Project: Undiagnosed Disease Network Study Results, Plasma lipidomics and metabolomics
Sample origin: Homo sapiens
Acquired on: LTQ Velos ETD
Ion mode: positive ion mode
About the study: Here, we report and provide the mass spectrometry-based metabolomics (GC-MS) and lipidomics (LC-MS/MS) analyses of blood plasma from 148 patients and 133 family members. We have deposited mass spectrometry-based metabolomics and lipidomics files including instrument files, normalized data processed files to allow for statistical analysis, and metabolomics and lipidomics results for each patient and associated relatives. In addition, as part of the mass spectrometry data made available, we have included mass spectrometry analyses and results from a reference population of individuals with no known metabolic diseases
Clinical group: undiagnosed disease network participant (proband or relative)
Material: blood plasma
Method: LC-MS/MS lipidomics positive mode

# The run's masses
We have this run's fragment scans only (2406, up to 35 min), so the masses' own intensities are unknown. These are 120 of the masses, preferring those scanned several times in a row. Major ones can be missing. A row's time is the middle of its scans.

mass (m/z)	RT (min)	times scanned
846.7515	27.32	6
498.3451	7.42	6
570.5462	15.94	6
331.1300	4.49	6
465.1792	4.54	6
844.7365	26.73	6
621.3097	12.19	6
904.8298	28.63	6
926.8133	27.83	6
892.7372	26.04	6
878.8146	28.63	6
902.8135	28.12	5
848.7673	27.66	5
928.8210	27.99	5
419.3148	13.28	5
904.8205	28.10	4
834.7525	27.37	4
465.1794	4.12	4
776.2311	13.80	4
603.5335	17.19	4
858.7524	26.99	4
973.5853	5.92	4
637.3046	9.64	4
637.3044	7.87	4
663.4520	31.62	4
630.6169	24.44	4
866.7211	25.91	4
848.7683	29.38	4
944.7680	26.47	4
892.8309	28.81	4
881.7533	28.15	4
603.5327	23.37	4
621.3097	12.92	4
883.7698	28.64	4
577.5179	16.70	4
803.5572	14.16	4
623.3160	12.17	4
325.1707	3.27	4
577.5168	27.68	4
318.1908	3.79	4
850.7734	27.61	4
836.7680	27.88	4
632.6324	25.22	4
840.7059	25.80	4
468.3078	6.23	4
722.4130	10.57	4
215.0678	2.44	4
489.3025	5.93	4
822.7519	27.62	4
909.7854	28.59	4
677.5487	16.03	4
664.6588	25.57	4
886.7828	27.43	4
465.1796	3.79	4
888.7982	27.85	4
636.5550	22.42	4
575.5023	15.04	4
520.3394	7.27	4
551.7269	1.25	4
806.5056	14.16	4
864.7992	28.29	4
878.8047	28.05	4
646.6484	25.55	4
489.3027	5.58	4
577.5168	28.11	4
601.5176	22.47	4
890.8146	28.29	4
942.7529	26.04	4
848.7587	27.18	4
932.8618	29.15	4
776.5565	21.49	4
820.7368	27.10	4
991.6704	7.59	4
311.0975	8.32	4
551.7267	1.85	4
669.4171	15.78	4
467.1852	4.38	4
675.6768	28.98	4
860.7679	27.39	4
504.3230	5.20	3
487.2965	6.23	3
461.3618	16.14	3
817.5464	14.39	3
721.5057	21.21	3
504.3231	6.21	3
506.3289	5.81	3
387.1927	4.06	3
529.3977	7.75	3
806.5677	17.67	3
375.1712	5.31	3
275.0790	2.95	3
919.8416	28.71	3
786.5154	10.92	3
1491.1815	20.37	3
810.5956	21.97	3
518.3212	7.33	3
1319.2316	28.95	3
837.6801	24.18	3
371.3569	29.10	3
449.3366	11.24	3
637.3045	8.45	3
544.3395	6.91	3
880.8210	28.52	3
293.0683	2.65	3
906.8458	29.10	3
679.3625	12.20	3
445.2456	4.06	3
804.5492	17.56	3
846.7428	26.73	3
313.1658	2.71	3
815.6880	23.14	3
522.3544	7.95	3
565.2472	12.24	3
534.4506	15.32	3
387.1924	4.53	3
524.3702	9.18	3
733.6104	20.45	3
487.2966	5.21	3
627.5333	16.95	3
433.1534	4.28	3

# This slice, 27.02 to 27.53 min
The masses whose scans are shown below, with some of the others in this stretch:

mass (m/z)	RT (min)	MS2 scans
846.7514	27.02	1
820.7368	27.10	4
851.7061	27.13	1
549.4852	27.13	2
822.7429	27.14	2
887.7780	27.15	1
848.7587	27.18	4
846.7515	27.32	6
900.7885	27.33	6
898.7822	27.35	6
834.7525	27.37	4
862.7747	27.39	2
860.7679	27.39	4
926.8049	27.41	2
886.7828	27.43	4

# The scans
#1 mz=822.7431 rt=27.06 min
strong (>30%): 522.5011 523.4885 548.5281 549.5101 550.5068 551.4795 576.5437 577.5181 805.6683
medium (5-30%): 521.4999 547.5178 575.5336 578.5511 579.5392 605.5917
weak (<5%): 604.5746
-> Tentative composition C51H98NO6+. The selected precursor is its M+2 isotope peak.

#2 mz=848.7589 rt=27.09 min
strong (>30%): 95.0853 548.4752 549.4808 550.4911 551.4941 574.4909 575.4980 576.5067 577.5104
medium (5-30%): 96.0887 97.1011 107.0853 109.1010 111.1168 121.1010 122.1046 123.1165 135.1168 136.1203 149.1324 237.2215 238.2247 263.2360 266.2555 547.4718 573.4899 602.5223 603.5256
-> Tentative composition C53H100NO6+. The selected precursor is its M+2 isotope peak.

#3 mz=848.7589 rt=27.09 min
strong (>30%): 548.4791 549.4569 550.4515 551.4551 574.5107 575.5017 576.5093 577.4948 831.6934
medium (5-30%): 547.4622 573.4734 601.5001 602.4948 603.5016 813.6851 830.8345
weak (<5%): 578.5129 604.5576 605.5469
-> Tentative composition C53H100NO6+. The selected precursor is its M+2 isotope peak.

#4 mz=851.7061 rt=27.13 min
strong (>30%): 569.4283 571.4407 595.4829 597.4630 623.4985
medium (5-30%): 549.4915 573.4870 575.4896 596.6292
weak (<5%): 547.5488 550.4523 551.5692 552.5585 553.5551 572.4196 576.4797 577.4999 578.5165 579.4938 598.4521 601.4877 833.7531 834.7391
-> The ion is C53H96NaO6+. This scan alone may not settle the call.

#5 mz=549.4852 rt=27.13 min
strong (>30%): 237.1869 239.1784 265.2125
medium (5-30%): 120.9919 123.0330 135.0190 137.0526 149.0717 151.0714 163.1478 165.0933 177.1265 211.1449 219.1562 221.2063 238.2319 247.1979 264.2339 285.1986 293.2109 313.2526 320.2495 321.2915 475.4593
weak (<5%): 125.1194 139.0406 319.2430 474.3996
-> The ion is C35H65O4+. This scan alone may not settle the call.

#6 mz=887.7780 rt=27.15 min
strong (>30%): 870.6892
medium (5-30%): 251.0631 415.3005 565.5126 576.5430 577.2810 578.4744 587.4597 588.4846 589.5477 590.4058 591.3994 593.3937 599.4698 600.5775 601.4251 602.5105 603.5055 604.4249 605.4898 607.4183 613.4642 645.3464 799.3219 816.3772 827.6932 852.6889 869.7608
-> Tentative composition C55H103N2O6+. This ion alone may not settle the call. Some main peaks are unassigned, so the spectrum may be mixed.

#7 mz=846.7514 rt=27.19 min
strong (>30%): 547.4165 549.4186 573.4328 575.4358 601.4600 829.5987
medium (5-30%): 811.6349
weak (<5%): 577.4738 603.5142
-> Tentative composition C53H100NO6+. Some main peaks are unassigned, so the spectrum may be mixed.

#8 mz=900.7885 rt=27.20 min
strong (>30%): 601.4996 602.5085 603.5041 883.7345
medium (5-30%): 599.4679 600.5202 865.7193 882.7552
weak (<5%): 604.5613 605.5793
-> The ion is C57H104NO6+. The selected precursor is its M+2 isotope peak.

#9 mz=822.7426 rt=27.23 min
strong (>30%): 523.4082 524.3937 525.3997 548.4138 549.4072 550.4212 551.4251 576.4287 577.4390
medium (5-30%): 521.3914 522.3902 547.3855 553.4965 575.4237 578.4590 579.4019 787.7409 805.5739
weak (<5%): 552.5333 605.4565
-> Tentative composition C51H98NO6+. The selected precursor is its M+2 isotope peak.

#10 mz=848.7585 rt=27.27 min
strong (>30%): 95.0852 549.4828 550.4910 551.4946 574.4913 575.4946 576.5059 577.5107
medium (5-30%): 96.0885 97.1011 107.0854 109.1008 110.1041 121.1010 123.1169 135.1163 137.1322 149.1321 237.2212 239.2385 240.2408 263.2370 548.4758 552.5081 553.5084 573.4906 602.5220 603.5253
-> The ion is C53H100NO6+. The selected precursor is its M+2 isotope peak.

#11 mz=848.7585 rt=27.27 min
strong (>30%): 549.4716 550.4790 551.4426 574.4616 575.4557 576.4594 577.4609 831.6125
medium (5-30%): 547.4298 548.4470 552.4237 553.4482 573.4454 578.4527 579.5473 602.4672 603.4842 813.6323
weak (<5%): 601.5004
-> The ion is C53H100NO6+. The selected precursor is its M+2 isotope peak.

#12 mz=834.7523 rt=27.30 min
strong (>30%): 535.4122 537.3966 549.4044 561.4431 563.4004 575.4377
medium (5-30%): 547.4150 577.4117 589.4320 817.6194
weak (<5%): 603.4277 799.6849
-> Tentative composition C52H100NO6+. Some main peaks are unassigned, so the spectrum may be mixed.

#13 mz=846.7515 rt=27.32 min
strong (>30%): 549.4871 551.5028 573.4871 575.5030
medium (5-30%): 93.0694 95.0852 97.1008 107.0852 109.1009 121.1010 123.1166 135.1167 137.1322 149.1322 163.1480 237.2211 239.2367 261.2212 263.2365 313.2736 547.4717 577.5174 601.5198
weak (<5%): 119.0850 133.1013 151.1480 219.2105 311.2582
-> Level 3: TG 50:3 | C53H96O6 | [M+NH4]+.
Assigned peaks:
- 601.5198: C39H69O4+
- 577.5174: C37H69O4+
- 575.5030: C37H67O4+
- 573.4871: C37H65O4+
- 551.5028: C35H67O4+
- 549.4871: C35H65O4+
- 547.4717: C35H63O4+
- 313.2736: C19H37O3+
- 263.2365: C18H31O+
- 261.2212: C18H29O+
- 239.2367: C16H31O+
- 237.2211: C16H29O+
- 163.1480: C12H19+
- 149.1322: C11H17+
- 137.1322: C10H17+
- 135.1167: C10H15+
- 123.1166: C9H15+
- 121.1010: C9H13+
- 109.1009: C8H13+
- 107.0852: C8H11+
- 97.1008: C7H13+
- 95.0852: C7H11+
- 93.0694: C7H9+

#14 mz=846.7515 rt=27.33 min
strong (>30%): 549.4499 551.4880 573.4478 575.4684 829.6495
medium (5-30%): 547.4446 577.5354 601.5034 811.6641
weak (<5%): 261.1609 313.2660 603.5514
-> The ion is C53H100NO6+. This scan alone may not settle the call. Some main peaks are unassigned, so the spectrum may be mixed.

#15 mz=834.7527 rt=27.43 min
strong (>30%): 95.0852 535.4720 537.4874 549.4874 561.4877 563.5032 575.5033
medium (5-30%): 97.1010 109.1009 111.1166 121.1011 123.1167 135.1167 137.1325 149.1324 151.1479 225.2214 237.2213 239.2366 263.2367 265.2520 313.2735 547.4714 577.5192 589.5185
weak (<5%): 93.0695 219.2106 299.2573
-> Lipid: TG 49:2 (C52H96O6, [M+NH4]+).
Assigned peaks:
- 589.5185: C38H69O4+
- 577.5192: C37H69O4+
- 575.5033: C37H67O4+
- 563.5032: C36H67O4+
- 561.4877: C36H65O4+
- 549.4874: C35H65O4+
- 547.4714: C35H63O4+
- 537.4874: C34H65O4+
- 535.4720: C34H63O4+
- 313.2735: C19H37O3+
- 299.2573: C18H35O3+
- 265.2520: C18H33O+
- 263.2367: C18H31O+
- 239.2366: C16H31O+
- 237.2213: C16H29O+
- 225.2214: C15H29O+
- 219.2106: C16H27+
- 151.1479: C11H19+
- 149.1324: C11H17+
- 137.1325: C10H17+
- 135.1167: C10H15+
- 123.1167: C9H15+
- 121.1011: C9H13+
- 111.1166: C8H15+
- 109.1009: C8H13+
- 97.1010: C7H13+
- 95.0852: C7H11+
- 93.0695: C7H9+

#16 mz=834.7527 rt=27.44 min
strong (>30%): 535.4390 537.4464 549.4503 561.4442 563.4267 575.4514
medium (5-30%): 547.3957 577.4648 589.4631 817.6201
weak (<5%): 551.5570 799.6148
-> The ion is C52H100NO6+. This scan alone may not settle the call. Some main peaks are unassigned, so the spectrum may be mixed.

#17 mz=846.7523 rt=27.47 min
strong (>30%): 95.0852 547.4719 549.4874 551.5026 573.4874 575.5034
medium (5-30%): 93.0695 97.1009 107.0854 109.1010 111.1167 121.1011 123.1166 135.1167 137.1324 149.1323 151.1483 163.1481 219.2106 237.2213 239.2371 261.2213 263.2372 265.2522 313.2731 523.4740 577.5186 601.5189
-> Lipid: TG 50:3 (C53H96O6, [M+NH4]+).
Assigned peaks:
- 601.5189: C39H69O4+
- 577.5186: C37H69O4+
- 575.5034: C37H67O4+
- 573.4874: C37H65O4+
- 551.5026: C35H67O4+
- 549.4874: C35H65O4+
- 547.4719: C35H63O4+
- 523.4740: C33H63O4+
- 313.2731: C19H37O3+
- 265.2522: C18H33O+
- 263.2372: C18H31O+
- 261.2213: C18H29O+
- 239.2371: C16H31O+
- 237.2213: C16H29O+
- 219.2106: C16H27+
- 163.1481: C12H19+
- 151.1483: C11H19+
- 149.1323: C11H17+
- 137.1324: C10H17+
- 135.1167: C10H15+
- 123.1166: C9H15+
- 121.1011: C9H13+
- 111.1167: C8H15+
- 109.1010: C8H13+
- 107.0854: C8H11+
- 97.1009: C7H13+
- 95.0852: C7H11+
- 93.0695: C7H9+

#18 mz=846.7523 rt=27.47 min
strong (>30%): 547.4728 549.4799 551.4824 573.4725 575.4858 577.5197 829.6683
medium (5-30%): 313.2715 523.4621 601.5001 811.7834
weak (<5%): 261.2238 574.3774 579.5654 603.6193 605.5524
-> The ion is C53H100NO6+. This scan alone may not settle the call.

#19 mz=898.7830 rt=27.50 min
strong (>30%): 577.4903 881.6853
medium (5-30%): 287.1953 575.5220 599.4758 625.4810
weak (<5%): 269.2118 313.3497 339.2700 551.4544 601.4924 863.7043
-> Tentative composition C57H104NO6+. Some main peaks are unassigned, so the spectrum may be mixed.

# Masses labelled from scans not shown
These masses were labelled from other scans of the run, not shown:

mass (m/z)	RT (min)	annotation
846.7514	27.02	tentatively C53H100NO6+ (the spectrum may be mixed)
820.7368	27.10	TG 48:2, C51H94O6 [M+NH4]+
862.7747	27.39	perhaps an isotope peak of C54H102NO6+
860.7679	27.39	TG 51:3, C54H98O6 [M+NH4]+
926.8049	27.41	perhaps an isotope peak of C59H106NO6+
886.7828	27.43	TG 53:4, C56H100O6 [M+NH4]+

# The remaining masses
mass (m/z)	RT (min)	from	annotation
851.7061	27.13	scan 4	probably C53H96NaO6+
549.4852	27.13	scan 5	probably C35H65O4+
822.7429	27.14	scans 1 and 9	perhaps an isotope peak of C51H98NO6+
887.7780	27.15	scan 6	tentatively C55H103N2O6+ (the spectrum may be mixed)
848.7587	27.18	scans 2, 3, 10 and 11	perhaps an isotope peak of C53H100NO6+
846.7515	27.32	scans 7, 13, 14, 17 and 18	TG 50:3, C53H96O6 [M+NH4]+
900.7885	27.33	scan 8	perhaps an isotope peak of C57H104NO6+
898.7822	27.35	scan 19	tentatively C57H104NO6+ (the spectrum may be mixed)
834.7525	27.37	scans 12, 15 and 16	TG 49:2, C52H96O6 [M+NH4]+